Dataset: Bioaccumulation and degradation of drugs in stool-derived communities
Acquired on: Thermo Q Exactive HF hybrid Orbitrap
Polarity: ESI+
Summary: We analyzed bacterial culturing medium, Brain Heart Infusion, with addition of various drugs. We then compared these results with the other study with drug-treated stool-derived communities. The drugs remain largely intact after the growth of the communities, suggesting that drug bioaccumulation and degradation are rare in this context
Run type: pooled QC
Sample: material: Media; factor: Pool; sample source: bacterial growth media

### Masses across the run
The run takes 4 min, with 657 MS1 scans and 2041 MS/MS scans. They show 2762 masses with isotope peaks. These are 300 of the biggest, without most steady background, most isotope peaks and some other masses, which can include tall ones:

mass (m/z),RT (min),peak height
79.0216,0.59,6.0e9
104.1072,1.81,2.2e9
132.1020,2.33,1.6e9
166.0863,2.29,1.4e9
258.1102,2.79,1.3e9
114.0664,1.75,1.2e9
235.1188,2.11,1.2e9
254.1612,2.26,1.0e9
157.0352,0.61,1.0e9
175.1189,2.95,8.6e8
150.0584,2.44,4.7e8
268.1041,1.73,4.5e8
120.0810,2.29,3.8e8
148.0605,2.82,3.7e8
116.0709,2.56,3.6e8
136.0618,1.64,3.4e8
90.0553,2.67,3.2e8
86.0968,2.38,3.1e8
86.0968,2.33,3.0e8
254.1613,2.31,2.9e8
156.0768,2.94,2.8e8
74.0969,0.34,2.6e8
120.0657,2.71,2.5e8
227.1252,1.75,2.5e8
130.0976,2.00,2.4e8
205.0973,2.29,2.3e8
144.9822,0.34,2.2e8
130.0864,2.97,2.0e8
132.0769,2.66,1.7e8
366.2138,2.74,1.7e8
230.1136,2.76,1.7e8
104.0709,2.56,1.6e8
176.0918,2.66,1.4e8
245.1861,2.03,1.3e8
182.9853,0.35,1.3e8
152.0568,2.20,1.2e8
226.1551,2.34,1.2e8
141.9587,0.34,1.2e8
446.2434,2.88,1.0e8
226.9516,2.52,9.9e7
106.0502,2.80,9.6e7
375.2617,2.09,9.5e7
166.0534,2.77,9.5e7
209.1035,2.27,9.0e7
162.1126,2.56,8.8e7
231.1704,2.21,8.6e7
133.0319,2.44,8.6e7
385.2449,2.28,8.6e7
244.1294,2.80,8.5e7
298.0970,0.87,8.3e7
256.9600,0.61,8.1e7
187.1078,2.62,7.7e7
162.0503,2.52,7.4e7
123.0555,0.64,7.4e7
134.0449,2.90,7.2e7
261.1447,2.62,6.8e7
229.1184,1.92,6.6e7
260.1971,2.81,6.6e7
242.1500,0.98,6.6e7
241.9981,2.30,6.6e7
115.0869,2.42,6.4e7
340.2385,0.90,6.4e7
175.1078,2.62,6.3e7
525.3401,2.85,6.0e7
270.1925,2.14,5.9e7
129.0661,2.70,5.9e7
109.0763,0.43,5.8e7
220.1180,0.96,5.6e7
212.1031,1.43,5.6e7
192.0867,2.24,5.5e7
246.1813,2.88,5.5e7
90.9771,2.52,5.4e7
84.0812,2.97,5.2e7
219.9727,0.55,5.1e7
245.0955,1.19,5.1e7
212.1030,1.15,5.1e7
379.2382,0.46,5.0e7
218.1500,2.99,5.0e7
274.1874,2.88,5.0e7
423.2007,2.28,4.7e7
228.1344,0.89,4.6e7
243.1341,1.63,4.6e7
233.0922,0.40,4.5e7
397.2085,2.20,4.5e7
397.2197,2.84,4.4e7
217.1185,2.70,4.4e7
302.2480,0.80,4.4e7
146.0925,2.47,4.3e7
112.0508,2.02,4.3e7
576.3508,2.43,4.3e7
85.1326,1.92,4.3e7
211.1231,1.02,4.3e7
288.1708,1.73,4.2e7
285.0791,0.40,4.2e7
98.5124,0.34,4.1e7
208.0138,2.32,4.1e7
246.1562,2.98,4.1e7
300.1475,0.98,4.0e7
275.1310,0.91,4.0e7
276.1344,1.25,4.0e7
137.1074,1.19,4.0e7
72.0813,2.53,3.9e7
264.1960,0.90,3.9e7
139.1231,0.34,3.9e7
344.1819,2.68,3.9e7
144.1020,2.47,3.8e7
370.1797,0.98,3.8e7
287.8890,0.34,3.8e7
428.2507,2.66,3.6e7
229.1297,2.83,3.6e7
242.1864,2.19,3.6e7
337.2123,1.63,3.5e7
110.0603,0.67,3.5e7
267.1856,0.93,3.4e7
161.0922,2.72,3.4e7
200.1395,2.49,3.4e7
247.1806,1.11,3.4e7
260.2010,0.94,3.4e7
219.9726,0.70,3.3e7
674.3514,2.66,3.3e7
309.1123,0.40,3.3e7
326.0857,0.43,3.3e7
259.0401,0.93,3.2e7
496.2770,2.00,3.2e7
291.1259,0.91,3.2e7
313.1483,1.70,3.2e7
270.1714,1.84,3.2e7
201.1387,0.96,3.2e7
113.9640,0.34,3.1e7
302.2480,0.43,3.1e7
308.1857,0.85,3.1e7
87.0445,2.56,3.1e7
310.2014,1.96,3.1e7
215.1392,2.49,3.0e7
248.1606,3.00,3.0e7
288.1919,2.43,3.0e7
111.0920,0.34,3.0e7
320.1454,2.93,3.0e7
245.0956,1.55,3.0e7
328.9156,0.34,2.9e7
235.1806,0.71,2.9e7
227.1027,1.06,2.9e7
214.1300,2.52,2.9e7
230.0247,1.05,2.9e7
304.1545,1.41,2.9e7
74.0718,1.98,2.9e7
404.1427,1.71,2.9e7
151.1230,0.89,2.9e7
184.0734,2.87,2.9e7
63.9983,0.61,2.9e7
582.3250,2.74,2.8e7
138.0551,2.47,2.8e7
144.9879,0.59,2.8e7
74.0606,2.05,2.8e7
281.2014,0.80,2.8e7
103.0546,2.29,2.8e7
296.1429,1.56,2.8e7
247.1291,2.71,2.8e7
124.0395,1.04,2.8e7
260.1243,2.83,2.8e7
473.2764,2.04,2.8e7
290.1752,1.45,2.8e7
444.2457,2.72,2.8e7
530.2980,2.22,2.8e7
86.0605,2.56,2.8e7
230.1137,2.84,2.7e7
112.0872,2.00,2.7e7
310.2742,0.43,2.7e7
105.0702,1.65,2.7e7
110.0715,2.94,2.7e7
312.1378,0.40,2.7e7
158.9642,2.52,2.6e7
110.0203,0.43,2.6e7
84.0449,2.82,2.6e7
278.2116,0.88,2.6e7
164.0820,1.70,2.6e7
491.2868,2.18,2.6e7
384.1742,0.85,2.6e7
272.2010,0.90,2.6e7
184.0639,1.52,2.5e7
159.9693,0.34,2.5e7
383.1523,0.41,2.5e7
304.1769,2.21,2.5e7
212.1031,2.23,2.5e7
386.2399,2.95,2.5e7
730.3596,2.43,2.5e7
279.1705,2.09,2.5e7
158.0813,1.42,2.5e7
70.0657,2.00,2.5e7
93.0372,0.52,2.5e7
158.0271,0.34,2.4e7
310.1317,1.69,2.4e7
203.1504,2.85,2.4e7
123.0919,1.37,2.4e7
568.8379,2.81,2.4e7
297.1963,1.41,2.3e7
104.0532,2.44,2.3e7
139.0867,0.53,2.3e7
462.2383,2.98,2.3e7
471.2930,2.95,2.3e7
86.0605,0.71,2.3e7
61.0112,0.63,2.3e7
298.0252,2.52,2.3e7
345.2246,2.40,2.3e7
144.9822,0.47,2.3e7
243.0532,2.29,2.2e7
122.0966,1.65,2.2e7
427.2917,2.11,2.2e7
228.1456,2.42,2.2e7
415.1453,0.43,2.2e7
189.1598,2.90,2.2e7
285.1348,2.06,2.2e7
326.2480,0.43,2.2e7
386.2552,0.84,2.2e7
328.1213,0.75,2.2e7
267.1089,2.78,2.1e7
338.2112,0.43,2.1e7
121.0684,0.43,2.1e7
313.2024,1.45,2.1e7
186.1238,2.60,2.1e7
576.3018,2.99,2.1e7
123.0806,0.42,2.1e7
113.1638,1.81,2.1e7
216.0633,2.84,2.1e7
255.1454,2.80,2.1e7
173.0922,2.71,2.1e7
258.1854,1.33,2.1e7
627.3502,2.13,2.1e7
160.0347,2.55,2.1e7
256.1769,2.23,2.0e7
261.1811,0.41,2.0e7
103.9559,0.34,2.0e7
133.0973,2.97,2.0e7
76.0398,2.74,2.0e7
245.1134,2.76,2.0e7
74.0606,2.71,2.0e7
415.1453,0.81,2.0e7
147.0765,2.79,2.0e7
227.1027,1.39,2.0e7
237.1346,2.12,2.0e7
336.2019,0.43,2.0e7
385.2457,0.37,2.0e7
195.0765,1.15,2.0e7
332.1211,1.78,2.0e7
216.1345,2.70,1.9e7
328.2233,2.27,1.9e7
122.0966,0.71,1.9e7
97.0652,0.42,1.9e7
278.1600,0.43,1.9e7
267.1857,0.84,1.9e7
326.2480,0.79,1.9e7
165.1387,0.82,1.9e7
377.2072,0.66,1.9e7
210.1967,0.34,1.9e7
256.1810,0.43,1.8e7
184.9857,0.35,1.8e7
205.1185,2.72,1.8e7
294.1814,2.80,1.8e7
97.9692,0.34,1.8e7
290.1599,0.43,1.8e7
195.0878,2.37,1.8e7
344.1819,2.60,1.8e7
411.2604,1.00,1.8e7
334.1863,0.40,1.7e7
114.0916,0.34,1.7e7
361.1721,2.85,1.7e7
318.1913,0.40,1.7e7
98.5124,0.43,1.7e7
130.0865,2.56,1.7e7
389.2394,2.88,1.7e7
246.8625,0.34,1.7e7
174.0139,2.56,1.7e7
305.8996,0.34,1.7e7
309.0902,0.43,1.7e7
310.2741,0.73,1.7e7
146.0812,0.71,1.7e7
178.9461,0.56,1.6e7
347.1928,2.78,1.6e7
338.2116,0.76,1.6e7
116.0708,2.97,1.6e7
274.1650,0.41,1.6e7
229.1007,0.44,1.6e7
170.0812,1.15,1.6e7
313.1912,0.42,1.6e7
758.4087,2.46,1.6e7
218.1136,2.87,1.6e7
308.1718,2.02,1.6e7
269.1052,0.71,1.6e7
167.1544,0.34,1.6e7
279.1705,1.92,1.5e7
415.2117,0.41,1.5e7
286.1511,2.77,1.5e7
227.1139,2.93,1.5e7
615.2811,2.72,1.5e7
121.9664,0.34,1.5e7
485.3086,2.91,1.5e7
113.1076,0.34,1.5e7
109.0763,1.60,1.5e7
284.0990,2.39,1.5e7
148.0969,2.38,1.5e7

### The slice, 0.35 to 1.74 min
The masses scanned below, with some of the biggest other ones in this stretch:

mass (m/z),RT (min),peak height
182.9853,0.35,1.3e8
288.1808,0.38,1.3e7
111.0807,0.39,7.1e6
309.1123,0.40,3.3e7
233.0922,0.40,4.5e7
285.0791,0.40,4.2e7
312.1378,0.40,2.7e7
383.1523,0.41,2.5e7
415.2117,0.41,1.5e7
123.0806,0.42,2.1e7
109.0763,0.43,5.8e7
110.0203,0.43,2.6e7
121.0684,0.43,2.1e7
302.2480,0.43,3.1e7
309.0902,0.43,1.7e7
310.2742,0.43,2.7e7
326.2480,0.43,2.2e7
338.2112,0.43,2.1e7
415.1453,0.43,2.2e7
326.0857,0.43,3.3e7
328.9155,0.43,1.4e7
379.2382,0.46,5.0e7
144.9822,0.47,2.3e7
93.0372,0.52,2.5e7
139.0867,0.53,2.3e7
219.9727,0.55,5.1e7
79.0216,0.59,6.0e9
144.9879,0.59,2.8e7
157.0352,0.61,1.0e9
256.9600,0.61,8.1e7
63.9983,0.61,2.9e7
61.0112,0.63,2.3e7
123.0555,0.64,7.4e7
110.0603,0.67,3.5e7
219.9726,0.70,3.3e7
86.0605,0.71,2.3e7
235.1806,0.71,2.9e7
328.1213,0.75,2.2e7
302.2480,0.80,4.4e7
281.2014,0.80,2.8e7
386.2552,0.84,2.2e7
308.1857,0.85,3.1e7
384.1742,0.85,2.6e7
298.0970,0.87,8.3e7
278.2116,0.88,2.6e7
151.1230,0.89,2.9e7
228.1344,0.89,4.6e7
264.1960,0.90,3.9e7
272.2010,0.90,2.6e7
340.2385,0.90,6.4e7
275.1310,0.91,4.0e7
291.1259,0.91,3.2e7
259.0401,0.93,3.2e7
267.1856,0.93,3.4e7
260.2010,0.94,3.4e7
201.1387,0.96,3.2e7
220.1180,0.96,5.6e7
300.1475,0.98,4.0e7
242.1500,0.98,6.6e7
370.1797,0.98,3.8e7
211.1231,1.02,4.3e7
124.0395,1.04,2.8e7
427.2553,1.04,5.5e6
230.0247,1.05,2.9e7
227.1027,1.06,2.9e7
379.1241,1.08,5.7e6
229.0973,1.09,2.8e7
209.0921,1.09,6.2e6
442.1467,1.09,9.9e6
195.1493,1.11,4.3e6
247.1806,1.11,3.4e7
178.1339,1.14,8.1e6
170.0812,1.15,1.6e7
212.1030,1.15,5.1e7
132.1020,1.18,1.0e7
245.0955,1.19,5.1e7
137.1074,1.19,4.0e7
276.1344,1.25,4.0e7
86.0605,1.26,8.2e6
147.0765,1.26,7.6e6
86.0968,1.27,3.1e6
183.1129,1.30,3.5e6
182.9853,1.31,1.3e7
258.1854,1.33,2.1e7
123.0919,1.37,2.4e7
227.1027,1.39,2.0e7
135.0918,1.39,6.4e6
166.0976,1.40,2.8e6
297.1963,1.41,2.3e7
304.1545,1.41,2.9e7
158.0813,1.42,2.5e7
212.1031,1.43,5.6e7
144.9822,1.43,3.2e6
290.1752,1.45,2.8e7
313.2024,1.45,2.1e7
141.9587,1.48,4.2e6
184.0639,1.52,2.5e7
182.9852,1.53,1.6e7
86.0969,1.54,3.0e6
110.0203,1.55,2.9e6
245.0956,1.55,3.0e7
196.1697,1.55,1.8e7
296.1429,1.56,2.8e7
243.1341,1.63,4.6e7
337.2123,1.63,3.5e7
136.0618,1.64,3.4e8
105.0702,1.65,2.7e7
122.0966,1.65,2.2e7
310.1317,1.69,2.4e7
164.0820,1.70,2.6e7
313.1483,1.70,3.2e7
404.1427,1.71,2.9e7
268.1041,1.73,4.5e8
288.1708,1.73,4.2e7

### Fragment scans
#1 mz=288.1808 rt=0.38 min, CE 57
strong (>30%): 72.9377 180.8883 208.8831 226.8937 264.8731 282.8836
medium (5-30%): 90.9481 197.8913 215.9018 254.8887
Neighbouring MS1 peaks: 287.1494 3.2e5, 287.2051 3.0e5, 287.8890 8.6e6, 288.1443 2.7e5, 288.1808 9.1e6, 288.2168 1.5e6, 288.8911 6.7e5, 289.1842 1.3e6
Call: Tentative composition C14H26NO5+. Some main peaks are unassigned, so the spectrum may be mixed. The spectrum may be mixed.

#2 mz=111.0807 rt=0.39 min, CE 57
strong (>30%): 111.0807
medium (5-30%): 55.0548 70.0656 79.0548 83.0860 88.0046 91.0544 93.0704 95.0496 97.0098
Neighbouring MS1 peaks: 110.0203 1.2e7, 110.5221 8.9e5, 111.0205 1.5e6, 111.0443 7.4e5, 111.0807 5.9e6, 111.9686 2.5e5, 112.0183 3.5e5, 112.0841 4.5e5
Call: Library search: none. No formula scored well. Precursor loses H2O to 93.0704, CO to 83.0860, CH4O to 79.0548. Low-mass fragments fit 95.0496 C6H7O+, 93.0704 C7H9+, 83.0860 C6H11+, 79.0548 C6H7+, 70.0656 C4H8N+, 55.0548 C4H7+.

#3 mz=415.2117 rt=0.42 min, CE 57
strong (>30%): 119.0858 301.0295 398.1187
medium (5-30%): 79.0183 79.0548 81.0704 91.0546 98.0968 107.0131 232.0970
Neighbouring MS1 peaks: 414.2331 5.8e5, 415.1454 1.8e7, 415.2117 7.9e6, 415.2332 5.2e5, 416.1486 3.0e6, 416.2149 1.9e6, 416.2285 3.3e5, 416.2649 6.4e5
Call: Tentative composition C24H31O6+. The spectrum may be mixed.
Possible structures (probability):
- 6% Schizandrin, COc1cc2c(c(OC)c1OC)-c1c(cc(OC)c(OC)c1OC)CC(C)(O)C(C)C2 as [M+H-H2O]+
- 4% Dimethyldibenzylidene sorbitol, Cc1ccc(C2OC3COC(c4ccc(C)c(C)c4)OC3C(C(O)CO)O2)cc1C as [M+H]+
- 3% CCc1ccc(C2OC3COC(c4ccc(CC)cc4)OC3C(C(O)CO)O2)cc1 as [M+H]+
- 87% not listed
Assigned peaks:
- m/z 79.0183 C5H3O+
- m/z 79.0548 C6H7+
- m/z 81.0704 C6H9+
- m/z 91.0546 C7H7+
- m/z 119.0858 C9H11+

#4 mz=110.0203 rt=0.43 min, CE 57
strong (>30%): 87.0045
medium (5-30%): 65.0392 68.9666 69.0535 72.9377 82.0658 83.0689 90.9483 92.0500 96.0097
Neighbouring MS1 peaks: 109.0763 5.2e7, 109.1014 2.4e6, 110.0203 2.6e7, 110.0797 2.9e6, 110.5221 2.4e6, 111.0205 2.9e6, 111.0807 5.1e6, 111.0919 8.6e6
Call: Reads as inorganic or metal-containing ion. A better scan would help confirm this.

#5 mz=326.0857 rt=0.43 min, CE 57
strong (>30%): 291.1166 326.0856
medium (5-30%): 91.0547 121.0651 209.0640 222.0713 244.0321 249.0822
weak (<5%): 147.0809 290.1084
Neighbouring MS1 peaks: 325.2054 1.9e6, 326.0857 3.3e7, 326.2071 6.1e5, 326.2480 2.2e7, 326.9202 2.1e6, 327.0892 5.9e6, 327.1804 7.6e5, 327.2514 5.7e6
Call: Likely Midazolam, Cc1ncc2n1-c1ccc(Cl)cc1C(c1ccccc1F)=NC2 (C18H13ClFN3, [M+H]+).
Possible structures for C18H13ClFN3 [M+H]+ (probability):
- 86% Midazolam, Cc1ncc2n1-c1ccc(Cl)cc1C(c1ccccc1F)=NC2
- 14% not listed
Assigned peaks:
- m/z 91.0547 C7H7+
- m/z 209.0640 C14H8FN+•
- m/z 222.0713 C15H9FN+
- m/z 244.0321 C14H8ClFN+ (C4H6N2 lost)
- m/z 249.0822 C16H10FN2+ (C2H4ClN lost)
- m/z 291.1166 C18H14FN3+•
- m/z 326.0856 precursor

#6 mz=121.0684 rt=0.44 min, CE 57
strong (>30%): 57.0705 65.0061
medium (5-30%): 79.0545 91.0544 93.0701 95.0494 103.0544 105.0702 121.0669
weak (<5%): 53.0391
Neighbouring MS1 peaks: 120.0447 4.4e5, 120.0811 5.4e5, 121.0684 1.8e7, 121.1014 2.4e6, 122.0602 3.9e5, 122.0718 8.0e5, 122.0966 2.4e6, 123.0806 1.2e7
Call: C5H13OS+; most likely C5H12OS as [M+H]+. No structure assigned. A better scan would help confirm this.
Assigned peaks:
- m/z 53.0391 C4H5+
- m/z 57.0705 C4H9+ (CH4OS lost)
- m/z 65.0061 CH5OS+ (C4H8 lost)

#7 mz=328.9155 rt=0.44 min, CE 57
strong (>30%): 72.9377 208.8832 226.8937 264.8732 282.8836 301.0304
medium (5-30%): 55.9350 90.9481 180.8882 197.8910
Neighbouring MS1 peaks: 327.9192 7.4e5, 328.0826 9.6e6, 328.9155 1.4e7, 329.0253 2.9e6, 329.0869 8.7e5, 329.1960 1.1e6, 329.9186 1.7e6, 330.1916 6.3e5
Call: Reads as inorganic or metal-containing ion.

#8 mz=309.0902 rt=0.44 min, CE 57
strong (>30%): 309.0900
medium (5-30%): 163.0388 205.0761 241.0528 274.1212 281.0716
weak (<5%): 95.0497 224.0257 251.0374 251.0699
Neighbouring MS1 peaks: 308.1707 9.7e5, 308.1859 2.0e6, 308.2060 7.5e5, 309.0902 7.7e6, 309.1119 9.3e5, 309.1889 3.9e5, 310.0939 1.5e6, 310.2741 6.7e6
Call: Likely alprazolam, Cc1nnc2n1-c1ccc(Cl)cc1C(c1ccccc1)=NC2 (C17H13ClN4, [M+H]+).
Possible structures for C17H13ClN4 [M+H]+ (probability):
- 71% alprazolam, Cc1nnc2n1-c1ccc(Cl)cc1C(c1ccccc1)=NC2
- 12% Clc1ccc2c(c1)C(c1ccccc1)=NCC1=NN=CCN12
- 17% not listed
Assigned peaks:
- m/z 205.0761 C14H9N2+
- m/z 241.0528 C14H10ClN2+ (C3H4N2 lost)
- m/z 251.0374 C15H8ClN2+ (C2H6N2 lost)
- m/z 274.1212 C17H14N4+•
- m/z 281.0716 C16H12ClN3+•
- m/z 309.0900 precursor

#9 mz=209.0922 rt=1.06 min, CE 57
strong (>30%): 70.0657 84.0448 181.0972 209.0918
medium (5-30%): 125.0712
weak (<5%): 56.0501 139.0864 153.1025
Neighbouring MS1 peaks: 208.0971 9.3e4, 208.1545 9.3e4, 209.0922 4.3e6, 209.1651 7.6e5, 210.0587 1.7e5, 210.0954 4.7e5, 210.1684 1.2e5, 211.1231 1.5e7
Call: Ion formula C10H13N2O3+; adduct and structure open. Likely class: Carboxylic acids and derivatives.
Assigned peaks:
- m/z 70.0657 C4H8N+
- m/z 84.0448 C4H6NO+
- m/z 125.0712 C6H9N2O+ (C4H4O2 lost)
- m/z 181.0972 C9H13N2O2+ (CO lost)
- m/z 209.0918 precursor

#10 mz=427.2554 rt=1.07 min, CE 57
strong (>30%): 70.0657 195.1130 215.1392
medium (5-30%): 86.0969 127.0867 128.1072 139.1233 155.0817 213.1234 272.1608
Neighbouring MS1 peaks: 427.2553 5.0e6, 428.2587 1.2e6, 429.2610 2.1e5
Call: C20H35N4O6+; most likely C20H34N4O6 as [M+H]+. No structure assigned.
Possible structures for C20H34N4O6 [M+H]+ (probability):
- 12% CC(=O)NC(CC(C)C)C(=O)NCC(=O)N1CCCC1C(=O)NC(C(=O)O)C(C)C (in silico)
- 88% not listed
Assigned peaks:
- m/z 70.0657 C4H8N+
- m/z 86.0969 C5H12N+
- m/z 127.0867 C6H11N2O+
- m/z 128.1072 C7H14NO+
- m/z 139.1233 C8H15N2+
- m/z 155.0817 C7H11N2O2+
- m/z 195.1130 C10H15N2O2+
- m/z 213.1234 C10H17N2O3+
- m/z 215.1392 C10H19N2O3+
- m/z 272.1608 C12H22N3O4+

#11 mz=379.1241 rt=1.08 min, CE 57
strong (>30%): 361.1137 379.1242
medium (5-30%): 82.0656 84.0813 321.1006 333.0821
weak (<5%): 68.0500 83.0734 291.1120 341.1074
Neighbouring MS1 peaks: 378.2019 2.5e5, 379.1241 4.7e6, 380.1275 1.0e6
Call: [M+H]+, C17H16F6N2O, OC(c1cc(C(F)(F)F)nc2c(C(F)(F)F)cccc12)C1CCCCN1, mefloquine [level 2].
Assigned peaks:
- m/z 68.0500 C4H6N+
- m/z 82.0656 C5H8N+
- m/z 84.0813 C5H10N+ tetrahydropyridinium (piperidine type)
- m/z 333.0821 C15H11F6N2+ (C2H6O lost)
- m/z 341.1074 C17H14F5N2+
- m/z 361.1137 C17H15F6N2+ (H2O lost)
- m/z 379.1242 precursor

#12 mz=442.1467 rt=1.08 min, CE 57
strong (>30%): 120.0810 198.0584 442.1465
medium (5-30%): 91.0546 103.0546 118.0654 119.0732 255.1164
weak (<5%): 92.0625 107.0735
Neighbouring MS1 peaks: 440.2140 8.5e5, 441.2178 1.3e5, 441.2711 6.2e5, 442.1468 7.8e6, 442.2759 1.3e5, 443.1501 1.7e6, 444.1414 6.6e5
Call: Dofetilide, C19H27N3O5S2, [M+H]+, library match (level 2). SMILES CN(CCOc1ccc(NS(C)(=O)=O)cc1)CCc1ccc(NS(C)(=O)=O)cc1.
Assigned peaks:
- m/z 91.0546 C7H7+ benzyl/tropylium
- m/z 103.0546 C8H7+
- m/z 118.0654 C8H8N+
- m/z 119.0732 C8H9N+•
- m/z 120.0810 C8H10N+
- m/z 198.0584 C9H12NO2S+ (piece *CCc1ccc(NS(C)(=O)=O)cc1)
- m/z 255.1164 C12H19N2O2S+ (piece *CCN(C)CCc1ccc(NS(C)(=O)=O)cc1)
- m/z 442.1465 precursor

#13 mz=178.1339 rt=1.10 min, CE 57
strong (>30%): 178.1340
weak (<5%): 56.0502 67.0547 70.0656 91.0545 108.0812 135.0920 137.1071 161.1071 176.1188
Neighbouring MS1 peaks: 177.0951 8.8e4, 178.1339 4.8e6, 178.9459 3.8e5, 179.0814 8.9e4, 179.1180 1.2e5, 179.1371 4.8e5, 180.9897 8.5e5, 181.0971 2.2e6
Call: Ion formula C10H16N3+; adduct and structure open.
Assigned peaks:
- m/z 56.0502 C3H6N+
- m/z 67.0547 C5H7+
- m/z 70.0656 C4H8N+
- m/z 91.0545 C7H7+ (C3H9N3 lost)
- m/z 108.0812 C7H10N+ (C3H6N2 lost)
- m/z 135.0920 C8H11N2+ (C2H5N lost)
- m/z 137.1071 C8H13N2+ (C2H3N lost)
- m/z 161.1071 C10H13N2+ (NH3 lost)
- m/z 178.1340 precursor

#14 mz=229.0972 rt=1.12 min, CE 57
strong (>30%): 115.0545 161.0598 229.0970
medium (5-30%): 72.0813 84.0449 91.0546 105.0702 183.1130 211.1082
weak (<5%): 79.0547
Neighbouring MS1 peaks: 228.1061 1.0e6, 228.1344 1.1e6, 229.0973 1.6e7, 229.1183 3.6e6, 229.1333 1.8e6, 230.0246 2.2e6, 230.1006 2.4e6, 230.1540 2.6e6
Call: Putatively Ozagrel (C13H12N2O2, [M+H]+): O=C(O)C=Cc1ccc(Cn2ccnc2)cc1.
Assigned peaks:
- m/z 79.0547 C6H7+
- m/z 91.0546 C7H7+ benzyl/tropylium
- m/z 105.0702 C8H9+
- m/z 115.0545 C9H7+
- m/z 161.0598 C10H9O2+ (piece *Cc1ccc(C=CC(=O)O)cc1)
- m/z 229.0970 precursor

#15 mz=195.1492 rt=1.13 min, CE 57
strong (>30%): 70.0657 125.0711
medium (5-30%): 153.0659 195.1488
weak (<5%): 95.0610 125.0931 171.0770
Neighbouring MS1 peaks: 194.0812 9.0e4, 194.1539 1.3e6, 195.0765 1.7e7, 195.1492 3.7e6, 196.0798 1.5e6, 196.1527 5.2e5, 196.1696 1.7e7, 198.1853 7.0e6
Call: Ion formula C11H19N2O+; adduct and structure open.
Assigned peaks:
- m/z 70.0657 C4H8N+
- m/z 125.0711 C6H9N2O+ (C5H10 lost)
- m/z 195.1488 precursor

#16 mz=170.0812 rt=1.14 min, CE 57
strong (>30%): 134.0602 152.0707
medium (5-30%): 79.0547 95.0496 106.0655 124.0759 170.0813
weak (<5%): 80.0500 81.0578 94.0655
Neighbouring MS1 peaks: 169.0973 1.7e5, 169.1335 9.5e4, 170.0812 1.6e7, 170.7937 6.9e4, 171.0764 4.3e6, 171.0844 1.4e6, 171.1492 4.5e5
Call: Neutral formula C8H11NO3 ([M+H]+); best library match pyridoxine, SMILES Cc1ncc(CO)c(CO)c1O.
Assigned peaks:
- m/z 79.0547 C6H7+ (C2H5NO3 lost)
- m/z 80.0500 C5H6N+ (C3H6O3 lost)
- m/z 94.0655 C6H8N+ (C2H4O3 lost)
- m/z 95.0496 C6H7O+ (C2H5NO2 lost)
- m/z 106.0655 C7H8N+ (CH2O2 + H2O lost)
- m/z 124.0759 C7H10NO+ (CH2O2 lost)
- m/z 134.0602 C8H8NO+ (2 H2O lost)
- m/z 152.0707 C8H10NO2+ (H2O lost)
- m/z 170.0813 precursor

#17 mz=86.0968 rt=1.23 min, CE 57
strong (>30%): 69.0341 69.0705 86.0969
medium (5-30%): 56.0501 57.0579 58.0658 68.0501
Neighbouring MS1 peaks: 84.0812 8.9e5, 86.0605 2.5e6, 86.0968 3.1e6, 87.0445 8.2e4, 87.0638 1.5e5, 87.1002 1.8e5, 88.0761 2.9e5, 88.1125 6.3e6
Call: C5H12N+; most likely C5H11N as [M+H]+. No structure assigned.

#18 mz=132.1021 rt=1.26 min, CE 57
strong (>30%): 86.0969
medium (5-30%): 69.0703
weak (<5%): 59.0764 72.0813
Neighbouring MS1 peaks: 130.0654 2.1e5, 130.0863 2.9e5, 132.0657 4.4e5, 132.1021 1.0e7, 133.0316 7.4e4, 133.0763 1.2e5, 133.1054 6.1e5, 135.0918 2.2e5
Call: [M+H]+ of C6H13NO2; a weak lead is Leucine, CC(C)CC(N)C(=O)O or something close to it. Likely class: Carboxylic acids and derivatives.
Assigned peaks:
- m/z 69.0703 C5H9+ (CH5NO2 lost)
- m/z 86.0969 C5H12N+ (CH2O2 lost)

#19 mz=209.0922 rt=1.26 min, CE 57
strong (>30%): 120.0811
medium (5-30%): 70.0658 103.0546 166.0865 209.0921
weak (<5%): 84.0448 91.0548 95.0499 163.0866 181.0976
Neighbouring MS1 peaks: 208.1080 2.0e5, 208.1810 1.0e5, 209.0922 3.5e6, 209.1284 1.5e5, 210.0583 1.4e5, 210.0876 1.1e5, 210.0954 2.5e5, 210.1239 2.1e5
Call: Tentatively N-carbamoylphenylalanine, NC(=O)NC(Cc1ccccc1)C(=O)O (C10H12N2O3, [M+H]+). Likely class: Carboxylic acids and derivatives.
Possible structures for C10H12N2O3 [M+H]+ (probability):
- 67% N-carbamoylphenylalanine, NC(=O)NC(Cc1ccccc1)C(=O)O
- 33% not listed
Assigned peaks:
- m/z 70.0658 C4H8N+
- m/z 84.0448 C4H6NO+
- m/z 91.0548 C7H7+
- m/z 95.0499 C6H7O+
- m/z 103.0546 C8H7+
- m/z 120.0811 C8H10N+ (C2H3NO3 lost)
- m/z 163.0866 C9H11N2O+ (CH2O2 lost)
- m/z 166.0865 C9H12NO2+ (HNCO lost)
- m/z 181.0976 C9H13N2O2+ (CO lost)
- m/z 209.0921 precursor

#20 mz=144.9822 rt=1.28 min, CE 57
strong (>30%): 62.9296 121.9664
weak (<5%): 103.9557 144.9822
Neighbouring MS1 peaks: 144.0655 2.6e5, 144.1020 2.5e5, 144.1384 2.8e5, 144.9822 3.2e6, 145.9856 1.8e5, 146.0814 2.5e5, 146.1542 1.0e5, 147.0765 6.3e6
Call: Reads as inorganic or metal-containing ion.

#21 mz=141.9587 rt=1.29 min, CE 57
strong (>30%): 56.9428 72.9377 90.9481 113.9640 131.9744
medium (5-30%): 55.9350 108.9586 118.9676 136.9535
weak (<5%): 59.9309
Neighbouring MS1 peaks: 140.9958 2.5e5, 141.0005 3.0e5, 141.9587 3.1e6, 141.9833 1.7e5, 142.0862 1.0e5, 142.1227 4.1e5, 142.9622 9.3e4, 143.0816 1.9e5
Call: Reads as inorganic or metal-containing ion.

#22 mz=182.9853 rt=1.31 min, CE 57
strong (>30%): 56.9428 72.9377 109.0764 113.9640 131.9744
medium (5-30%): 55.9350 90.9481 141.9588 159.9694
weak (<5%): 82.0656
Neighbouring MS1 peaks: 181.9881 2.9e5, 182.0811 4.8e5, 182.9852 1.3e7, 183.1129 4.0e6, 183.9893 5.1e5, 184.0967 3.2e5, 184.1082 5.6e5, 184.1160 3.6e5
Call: Reads as inorganic or metal-containing ion.

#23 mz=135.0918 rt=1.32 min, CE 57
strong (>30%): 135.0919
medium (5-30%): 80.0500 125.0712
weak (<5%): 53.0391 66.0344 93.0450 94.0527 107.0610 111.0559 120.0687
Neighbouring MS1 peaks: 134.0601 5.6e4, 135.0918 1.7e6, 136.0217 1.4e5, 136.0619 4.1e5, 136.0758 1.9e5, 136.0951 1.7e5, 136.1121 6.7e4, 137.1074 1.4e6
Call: C8H11N2+; most likely C8H10N2 as [M+H]+. No structure assigned.
Possible structures for C8H10N2 [M+H]+ (probability):
- 12% 5,6,7,8-tetrahydroquinoxaline, c1cnc2c(n1)CCCC2
- 6% 2-Allyl-6-methylpyrazine, C=CCc1cncc(C)n1
- 82% not listed
Assigned peaks:
- m/z 53.0391 C4H5+ (C4H6N2 lost)
- m/z 66.0344 C4H4N+ (C4H7N lost)
- m/z 80.0500 C5H6N+ (C3H5N lost)
- m/z 93.0450 C5H5N2+ (C3H6 lost)
- m/z 107.0610 C6H7N2+ (C2H4 lost)
- m/z 135.0919 precursor

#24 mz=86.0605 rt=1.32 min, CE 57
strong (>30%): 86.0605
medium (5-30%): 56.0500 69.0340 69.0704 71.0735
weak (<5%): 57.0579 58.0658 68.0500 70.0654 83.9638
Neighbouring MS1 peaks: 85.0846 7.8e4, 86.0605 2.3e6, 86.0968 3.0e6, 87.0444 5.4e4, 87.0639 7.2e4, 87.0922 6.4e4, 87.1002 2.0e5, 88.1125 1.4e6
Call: Tentative composition C4H8NO+. The spectrum may be mixed.

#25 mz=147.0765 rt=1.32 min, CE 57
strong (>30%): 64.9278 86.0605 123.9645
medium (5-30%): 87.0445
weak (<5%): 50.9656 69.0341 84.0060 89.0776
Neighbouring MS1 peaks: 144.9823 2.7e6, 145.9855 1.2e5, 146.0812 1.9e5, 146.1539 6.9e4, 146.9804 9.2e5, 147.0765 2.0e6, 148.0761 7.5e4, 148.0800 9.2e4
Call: Ion formula C5H11N2O3+; adduct and structure open. Some main peaks are unassigned, so the spectrum may be mixed.

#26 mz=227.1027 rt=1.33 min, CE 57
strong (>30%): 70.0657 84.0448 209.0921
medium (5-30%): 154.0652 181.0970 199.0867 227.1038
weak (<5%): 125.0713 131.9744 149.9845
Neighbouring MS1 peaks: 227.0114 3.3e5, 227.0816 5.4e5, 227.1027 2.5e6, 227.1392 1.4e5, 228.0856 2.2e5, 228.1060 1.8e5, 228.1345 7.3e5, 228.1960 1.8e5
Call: [M+H]+ of C10H14N2O4; a weak lead is Cyclo(Pro-Glu), O=C(O)CCC1NC(=O)C2CCCN2C1=O or something close to it.
Assigned peaks:
- m/z 70.0657 C4H8N+
- m/z 84.0448 C4H6NO+
- m/z 125.0713 C6H9N2O+
- m/z 181.0970 C9H13N2O2+ (CH2O2 lost)
- m/z 209.0921 C10H13N2O3+ (H2O lost)
- m/z 227.1038 precursor

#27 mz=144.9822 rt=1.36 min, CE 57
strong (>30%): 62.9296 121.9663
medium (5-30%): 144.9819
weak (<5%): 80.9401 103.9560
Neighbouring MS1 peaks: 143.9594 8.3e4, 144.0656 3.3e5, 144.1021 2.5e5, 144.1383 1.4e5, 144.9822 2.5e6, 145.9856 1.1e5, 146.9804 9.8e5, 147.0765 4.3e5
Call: Reads as inorganic or metal-containing ion.

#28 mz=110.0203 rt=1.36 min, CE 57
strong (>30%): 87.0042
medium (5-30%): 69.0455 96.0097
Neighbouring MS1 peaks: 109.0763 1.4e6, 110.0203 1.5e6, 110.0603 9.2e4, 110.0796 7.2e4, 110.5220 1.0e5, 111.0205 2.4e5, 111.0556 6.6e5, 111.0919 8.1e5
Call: Reads as inorganic or metal-containing ion. A better scan would help confirm this.

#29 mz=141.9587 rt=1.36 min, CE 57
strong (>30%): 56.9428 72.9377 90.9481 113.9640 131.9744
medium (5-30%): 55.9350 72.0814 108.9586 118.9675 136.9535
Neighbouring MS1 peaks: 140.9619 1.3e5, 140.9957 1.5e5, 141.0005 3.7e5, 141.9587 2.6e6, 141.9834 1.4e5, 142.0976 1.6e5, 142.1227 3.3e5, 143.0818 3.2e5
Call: Reads as inorganic or metal-containing ion.

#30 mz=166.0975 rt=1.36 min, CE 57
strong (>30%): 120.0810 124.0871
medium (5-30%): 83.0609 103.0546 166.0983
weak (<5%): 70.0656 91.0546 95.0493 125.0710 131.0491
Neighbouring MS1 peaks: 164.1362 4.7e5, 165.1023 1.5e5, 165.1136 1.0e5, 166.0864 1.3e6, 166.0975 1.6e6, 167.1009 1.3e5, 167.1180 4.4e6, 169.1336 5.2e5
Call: C8H12N3O+; most likely C8H11N3O as [M+H]+. No structure assigned.

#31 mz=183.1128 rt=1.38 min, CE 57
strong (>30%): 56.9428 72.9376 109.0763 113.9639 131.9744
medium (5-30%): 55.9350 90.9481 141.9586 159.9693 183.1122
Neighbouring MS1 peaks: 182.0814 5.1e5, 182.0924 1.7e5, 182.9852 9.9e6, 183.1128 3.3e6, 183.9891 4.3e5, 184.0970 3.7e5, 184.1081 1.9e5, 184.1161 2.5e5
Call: Reads as inorganic or metal-containing ion. The spectrum may be mixed.

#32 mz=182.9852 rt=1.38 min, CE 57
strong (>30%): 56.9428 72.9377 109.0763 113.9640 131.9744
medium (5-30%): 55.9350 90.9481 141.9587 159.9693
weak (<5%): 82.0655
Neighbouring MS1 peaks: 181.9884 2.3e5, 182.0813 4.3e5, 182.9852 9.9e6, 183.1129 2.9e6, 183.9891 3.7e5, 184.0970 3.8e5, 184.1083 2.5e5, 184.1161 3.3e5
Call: Reads as inorganic or metal-containing ion.

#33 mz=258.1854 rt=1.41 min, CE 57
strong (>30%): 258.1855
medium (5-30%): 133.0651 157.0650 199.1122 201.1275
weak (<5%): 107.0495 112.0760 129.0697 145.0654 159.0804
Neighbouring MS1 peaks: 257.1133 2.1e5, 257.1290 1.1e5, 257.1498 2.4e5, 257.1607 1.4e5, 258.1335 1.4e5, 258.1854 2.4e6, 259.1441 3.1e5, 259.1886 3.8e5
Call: [M+H]+ of C17H23NO; probably Dextrorphan, CN1CCC23CCCCC2C1Cc1ccc(O)cc13 or a near isomer.
Possible structures for C17H23NO [M+H]+ (probability):
- 44% Dextrorphan, CN1CCC23CCCCC2C1Cc1ccc(O)cc13
- 16% CN1CCC23c4cccc(O)c4CC2CCCC3C1
- 4% CN1CCC23CCCCC2(Cc2ccc(O)cc23)C1 (in silico)
- 4% CN1CCC23CCCCC12CCc1c(O)cccc13 (in silico)
- 32% not listed
Assigned peaks:
- m/z 107.0495 C7H7O+
- m/z 112.0760 C6H10NO+
- m/z 129.0697 C10H9+
- m/z 133.0651 C9H9O+
- m/z 145.0654 C10H9O+
- m/z 157.0650 C11H9O+
- m/z 159.0804 C11H11O+ (C6H13N lost)
- m/z 199.1122 C14H15O+ (C3H9N lost)
- m/z 201.1275 C14H17O+ (C3H7N lost)
- m/z 258.1855 precursor

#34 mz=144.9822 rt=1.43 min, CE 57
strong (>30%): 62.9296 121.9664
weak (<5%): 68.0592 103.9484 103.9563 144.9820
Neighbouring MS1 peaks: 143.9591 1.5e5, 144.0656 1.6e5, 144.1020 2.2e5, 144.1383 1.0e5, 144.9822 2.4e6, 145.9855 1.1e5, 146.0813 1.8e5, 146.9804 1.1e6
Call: Reads as inorganic or metal-containing ion.

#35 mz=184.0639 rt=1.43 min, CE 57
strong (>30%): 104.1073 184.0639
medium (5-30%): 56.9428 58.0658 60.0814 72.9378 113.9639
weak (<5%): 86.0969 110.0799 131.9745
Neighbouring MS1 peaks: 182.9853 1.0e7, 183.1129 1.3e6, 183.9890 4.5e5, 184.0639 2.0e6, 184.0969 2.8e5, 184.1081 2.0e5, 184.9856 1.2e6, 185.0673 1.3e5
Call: Likely choline sulfate, C[N+](C)(C)CCOS(=O)(=O)[O-] (C5H13NO4S, [M+H]+).
Possible structures for C5H13NO4S [M+H]+ (probability):
- 82% choline sulfate, C[N+](C)(C)CCOS(=O)(=O)[O-]
- 18% not listed
Assigned peaks:
- m/z 58.0658 C3H8N+ dimethyliminium
- m/z 60.0814 C3H10N+ protonated trimethylamine
- m/z 86.0969 C5H12N+ (H2O4S lost)
- m/z 104.1073 C5H14NO+ choline
- m/z 184.0639 precursor

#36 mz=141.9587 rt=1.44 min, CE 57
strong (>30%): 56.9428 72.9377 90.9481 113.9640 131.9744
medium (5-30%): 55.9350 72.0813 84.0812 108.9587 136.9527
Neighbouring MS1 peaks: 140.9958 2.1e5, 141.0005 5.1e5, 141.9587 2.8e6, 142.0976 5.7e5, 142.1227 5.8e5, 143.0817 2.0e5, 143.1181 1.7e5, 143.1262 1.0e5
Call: Reads as inorganic or metal-containing ion.

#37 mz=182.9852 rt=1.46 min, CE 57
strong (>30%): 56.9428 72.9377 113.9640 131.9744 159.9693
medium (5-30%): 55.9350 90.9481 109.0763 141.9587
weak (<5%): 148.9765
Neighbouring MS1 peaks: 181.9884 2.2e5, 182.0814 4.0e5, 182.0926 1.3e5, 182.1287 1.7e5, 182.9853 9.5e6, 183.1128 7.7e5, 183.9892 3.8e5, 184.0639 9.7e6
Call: Reads as inorganic or metal-containing ion.

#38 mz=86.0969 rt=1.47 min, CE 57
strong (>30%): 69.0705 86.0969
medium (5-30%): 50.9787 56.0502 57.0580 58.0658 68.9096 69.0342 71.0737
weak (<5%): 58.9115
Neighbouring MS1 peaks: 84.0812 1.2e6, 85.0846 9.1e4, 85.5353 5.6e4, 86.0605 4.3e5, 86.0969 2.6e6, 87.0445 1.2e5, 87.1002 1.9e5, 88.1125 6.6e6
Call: C5H12N+; most likely C5H11N as [M+H]+. No structure assigned.
Assigned peaks:
- m/z 56.0502 C3H6N+ (C2H6 lost)
- m/z 58.0658 C3H8N+ (C2H4 lost)
- m/z 69.0705 C5H9+ (NH3 lost)
- m/z 86.0969 precursor

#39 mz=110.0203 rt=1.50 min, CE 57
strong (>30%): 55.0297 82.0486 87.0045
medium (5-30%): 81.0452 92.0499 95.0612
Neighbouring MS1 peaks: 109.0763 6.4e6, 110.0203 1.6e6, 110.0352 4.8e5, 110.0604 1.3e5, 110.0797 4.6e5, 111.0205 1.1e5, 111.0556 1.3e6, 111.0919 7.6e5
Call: Reads as inorganic or metal-containing ion. A better scan would help confirm this.

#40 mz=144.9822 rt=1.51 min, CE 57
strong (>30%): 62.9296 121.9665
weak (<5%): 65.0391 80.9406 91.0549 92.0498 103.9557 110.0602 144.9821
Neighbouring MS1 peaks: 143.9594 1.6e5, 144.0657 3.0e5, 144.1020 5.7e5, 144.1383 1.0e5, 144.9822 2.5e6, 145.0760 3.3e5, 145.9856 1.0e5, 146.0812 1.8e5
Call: Reads as inorganic or metal-containing ion. A better scan would help confirm this.

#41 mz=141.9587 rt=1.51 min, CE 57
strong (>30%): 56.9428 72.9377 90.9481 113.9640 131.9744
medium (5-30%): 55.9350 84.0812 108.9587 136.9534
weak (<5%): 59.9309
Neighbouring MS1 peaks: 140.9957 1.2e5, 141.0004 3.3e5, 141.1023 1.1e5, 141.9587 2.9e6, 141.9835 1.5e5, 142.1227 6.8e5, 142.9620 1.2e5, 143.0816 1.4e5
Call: Reads as inorganic or metal-containing ion.

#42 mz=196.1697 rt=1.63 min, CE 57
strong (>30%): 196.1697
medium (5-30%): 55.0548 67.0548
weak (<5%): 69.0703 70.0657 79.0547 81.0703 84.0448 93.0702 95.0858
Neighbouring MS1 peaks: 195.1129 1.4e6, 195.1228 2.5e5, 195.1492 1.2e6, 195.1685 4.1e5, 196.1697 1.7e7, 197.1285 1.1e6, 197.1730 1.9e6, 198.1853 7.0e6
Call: Ion formula C12H22NO+; adduct and structure open.
Assigned peaks:
- m/z 55.0548 C4H7+
- m/z 67.0548 C5H7+
- m/z 69.0703 C5H9+
- m/z 70.0657 C4H8N+
- m/z 79.0547 C6H7+
- m/z 81.0703 C6H9+
- m/z 84.0448 C4H6NO+
- m/z 93.0702 C7H9+
- m/z 95.0858 C7H11+
- m/z 196.1697 precursor

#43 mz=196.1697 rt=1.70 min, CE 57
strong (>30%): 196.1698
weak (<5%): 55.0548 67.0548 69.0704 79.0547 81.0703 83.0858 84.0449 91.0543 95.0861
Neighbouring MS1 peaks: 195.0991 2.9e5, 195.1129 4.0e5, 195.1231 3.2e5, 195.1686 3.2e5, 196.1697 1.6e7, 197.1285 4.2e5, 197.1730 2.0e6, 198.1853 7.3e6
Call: C12H22NO+; most likely C12H21NO as [M+H]+. No structure assigned.
Possible structures for C12H21NO [M+H]+ (probability):
- 16% 5-[(E)-oct-1-enyl]pyrrolidin-2-one, CCCCCCC=CC1CCC(=O)N1
- 84% not listed
Assigned peaks:
- m/z 55.0548 C4H7+
- m/z 67.0548 C5H7+
- m/z 69.0704 C5H9+
- m/z 79.0547 C6H7+
- m/z 81.0703 C6H9+
- m/z 83.0858 C6H11+
- m/z 84.0449 C4H6NO+
- m/z 91.0543 C7H7+
- m/z 95.0861 C7H11+
- m/z 196.1698 precursor

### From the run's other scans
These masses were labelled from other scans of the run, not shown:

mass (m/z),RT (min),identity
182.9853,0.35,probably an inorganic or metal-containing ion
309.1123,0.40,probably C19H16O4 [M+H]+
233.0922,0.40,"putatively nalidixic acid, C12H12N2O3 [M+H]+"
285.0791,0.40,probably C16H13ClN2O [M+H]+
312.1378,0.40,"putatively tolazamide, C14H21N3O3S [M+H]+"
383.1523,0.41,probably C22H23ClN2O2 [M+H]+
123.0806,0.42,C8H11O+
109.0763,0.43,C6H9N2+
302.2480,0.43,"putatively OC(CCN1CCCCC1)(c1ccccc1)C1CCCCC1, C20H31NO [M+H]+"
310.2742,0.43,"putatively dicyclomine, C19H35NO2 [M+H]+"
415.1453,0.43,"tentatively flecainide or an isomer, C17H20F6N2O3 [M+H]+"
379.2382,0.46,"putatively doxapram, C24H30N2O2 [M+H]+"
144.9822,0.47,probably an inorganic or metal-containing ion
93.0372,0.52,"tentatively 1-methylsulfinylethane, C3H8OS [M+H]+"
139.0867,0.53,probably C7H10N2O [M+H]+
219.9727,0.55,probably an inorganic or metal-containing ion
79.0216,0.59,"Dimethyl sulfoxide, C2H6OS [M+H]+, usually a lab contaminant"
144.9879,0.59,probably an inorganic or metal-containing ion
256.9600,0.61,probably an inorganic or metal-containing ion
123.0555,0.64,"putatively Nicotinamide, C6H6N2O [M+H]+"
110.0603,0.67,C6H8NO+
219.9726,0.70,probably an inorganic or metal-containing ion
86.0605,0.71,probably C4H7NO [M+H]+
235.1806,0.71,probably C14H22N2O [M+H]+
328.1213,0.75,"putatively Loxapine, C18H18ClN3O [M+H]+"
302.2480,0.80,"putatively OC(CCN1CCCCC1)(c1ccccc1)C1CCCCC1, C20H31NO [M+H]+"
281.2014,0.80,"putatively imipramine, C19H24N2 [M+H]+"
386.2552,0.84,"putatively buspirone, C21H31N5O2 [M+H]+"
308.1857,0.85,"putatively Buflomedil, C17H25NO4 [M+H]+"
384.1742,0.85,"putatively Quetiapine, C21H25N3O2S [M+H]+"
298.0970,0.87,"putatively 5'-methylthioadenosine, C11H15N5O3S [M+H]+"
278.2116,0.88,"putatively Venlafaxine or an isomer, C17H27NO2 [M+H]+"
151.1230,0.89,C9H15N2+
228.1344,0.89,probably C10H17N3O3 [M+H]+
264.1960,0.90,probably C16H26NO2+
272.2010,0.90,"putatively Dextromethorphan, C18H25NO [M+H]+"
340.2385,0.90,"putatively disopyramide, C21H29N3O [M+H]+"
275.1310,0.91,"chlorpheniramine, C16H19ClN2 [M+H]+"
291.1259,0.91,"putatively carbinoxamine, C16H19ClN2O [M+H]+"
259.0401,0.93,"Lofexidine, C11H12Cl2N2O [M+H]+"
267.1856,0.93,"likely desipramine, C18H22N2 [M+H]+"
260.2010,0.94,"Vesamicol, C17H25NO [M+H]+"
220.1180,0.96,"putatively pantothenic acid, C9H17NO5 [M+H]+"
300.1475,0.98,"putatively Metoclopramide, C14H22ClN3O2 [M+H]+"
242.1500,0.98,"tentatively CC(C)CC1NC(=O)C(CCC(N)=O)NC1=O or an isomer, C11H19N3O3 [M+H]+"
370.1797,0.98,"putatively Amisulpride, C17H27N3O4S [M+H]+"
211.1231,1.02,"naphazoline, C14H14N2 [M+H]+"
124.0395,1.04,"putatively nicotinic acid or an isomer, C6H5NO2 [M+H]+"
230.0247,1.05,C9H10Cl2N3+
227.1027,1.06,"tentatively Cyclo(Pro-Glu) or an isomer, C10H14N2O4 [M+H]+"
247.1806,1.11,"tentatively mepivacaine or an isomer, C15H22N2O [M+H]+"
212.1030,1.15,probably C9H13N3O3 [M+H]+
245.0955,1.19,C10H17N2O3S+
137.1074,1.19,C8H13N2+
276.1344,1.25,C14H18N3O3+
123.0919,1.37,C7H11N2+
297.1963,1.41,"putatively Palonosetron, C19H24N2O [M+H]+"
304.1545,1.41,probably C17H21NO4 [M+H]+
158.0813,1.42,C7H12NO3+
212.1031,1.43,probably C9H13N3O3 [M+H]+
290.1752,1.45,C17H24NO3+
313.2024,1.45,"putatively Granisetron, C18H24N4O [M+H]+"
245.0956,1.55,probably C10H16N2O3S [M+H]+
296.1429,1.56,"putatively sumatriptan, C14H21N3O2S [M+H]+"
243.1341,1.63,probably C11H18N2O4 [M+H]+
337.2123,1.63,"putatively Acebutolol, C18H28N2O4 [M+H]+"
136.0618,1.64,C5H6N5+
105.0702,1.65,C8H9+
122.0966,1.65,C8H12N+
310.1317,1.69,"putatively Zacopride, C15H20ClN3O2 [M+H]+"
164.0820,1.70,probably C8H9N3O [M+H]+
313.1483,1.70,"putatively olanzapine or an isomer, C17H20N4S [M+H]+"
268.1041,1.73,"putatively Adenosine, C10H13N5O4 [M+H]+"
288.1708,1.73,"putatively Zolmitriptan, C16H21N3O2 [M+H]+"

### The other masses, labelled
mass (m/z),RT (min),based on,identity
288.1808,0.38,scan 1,"tentatively C14H26NO5+ (the spectrum may be mixed), in a PEG-type series, so probably a contaminant"
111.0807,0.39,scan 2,not assigned
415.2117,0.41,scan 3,tentatively C24H31O6+ (the spectrum may be mixed)
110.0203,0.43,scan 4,probably an inorganic or metal-containing ion
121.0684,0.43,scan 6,probably C5H12OS [M+H]+
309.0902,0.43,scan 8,"likely alprazolam, C17H13ClN4 [M+H]+"
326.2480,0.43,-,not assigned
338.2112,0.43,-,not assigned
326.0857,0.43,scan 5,"likely Midazolam, C18H13ClFN3 [M+H]+"
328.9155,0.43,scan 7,probably an inorganic or metal-containing ion
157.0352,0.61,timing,"probably [2M+H]+ of the molecule that gives 79.0216 (Dimethyl sulfoxide), usually a lab contaminant"
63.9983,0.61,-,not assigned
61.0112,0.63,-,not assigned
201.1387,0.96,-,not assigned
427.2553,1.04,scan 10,probably C20H34N4O6 [M+H]+
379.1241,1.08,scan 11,"putatively mefloquine, C17H16F6N2O [M+H]+"
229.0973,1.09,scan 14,"putatively Ozagrel, C13H12N2O2 [M+H]+"
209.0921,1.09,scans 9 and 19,"tentatively N-carbamoylphenylalanine, C10H12N2O3 [M+H]+"
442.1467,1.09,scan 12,"putatively Dofetilide, C19H27N3O5S2 [M+H]+"
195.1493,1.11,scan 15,C11H19N2O+
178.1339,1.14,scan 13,C10H16N3+
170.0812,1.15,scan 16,"putatively pyridoxine, C8H11NO3 [M+H]+"
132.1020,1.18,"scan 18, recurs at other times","tentatively Leucine or an isomer, C6H13NO2 [M+H]+ (perhaps background, or a peak's tail)"
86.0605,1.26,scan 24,tentatively C4H8NO+ (the spectrum may be mixed)
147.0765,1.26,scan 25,probably C5H11N2O3+ (the spectrum may be mixed)
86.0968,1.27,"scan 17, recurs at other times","probably C5H11N [M+H]+ (perhaps background, or a peak's tail)"
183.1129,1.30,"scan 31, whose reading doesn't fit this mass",not assigned
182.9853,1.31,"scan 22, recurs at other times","probably an inorganic or metal-containing ion (perhaps background, or a peak's tail)"
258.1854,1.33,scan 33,"likely Dextrorphan or an isomer, C17H23NO [M+H]+"
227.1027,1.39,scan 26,"tentatively Cyclo(Pro-Glu) or an isomer, C10H14N2O4 [M+H]+"
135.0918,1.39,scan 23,probably C8H10N2 [M+H]+
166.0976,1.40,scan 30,probably C8H11N3O [M+H]+
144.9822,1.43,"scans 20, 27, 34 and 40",probably an inorganic or metal-containing ion
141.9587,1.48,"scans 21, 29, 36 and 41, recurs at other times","probably an inorganic or metal-containing ion (perhaps background, or a peak's tail)"
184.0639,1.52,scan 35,"likely choline sulfate, C5H13NO4S [M+H]+"
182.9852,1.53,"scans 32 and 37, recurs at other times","probably an inorganic or metal-containing ion (perhaps background, or a peak's tail)"
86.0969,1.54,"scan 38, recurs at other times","probably C5H11N [M+H]+ (perhaps background, or a peak's tail)"
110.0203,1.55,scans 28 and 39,probably an inorganic or metal-containing ion
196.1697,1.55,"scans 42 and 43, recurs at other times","probably C12H21NO [M+H]+ (perhaps background, or a peak's tail)"
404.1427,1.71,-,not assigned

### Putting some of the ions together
- At 0.59 min, 2 masses probably come from one molecule, Dimethyl sulfoxide (C2H6OS), usually a lab contaminant: 79.0216 [M+H]+ and 157.0352 [2M+H]+.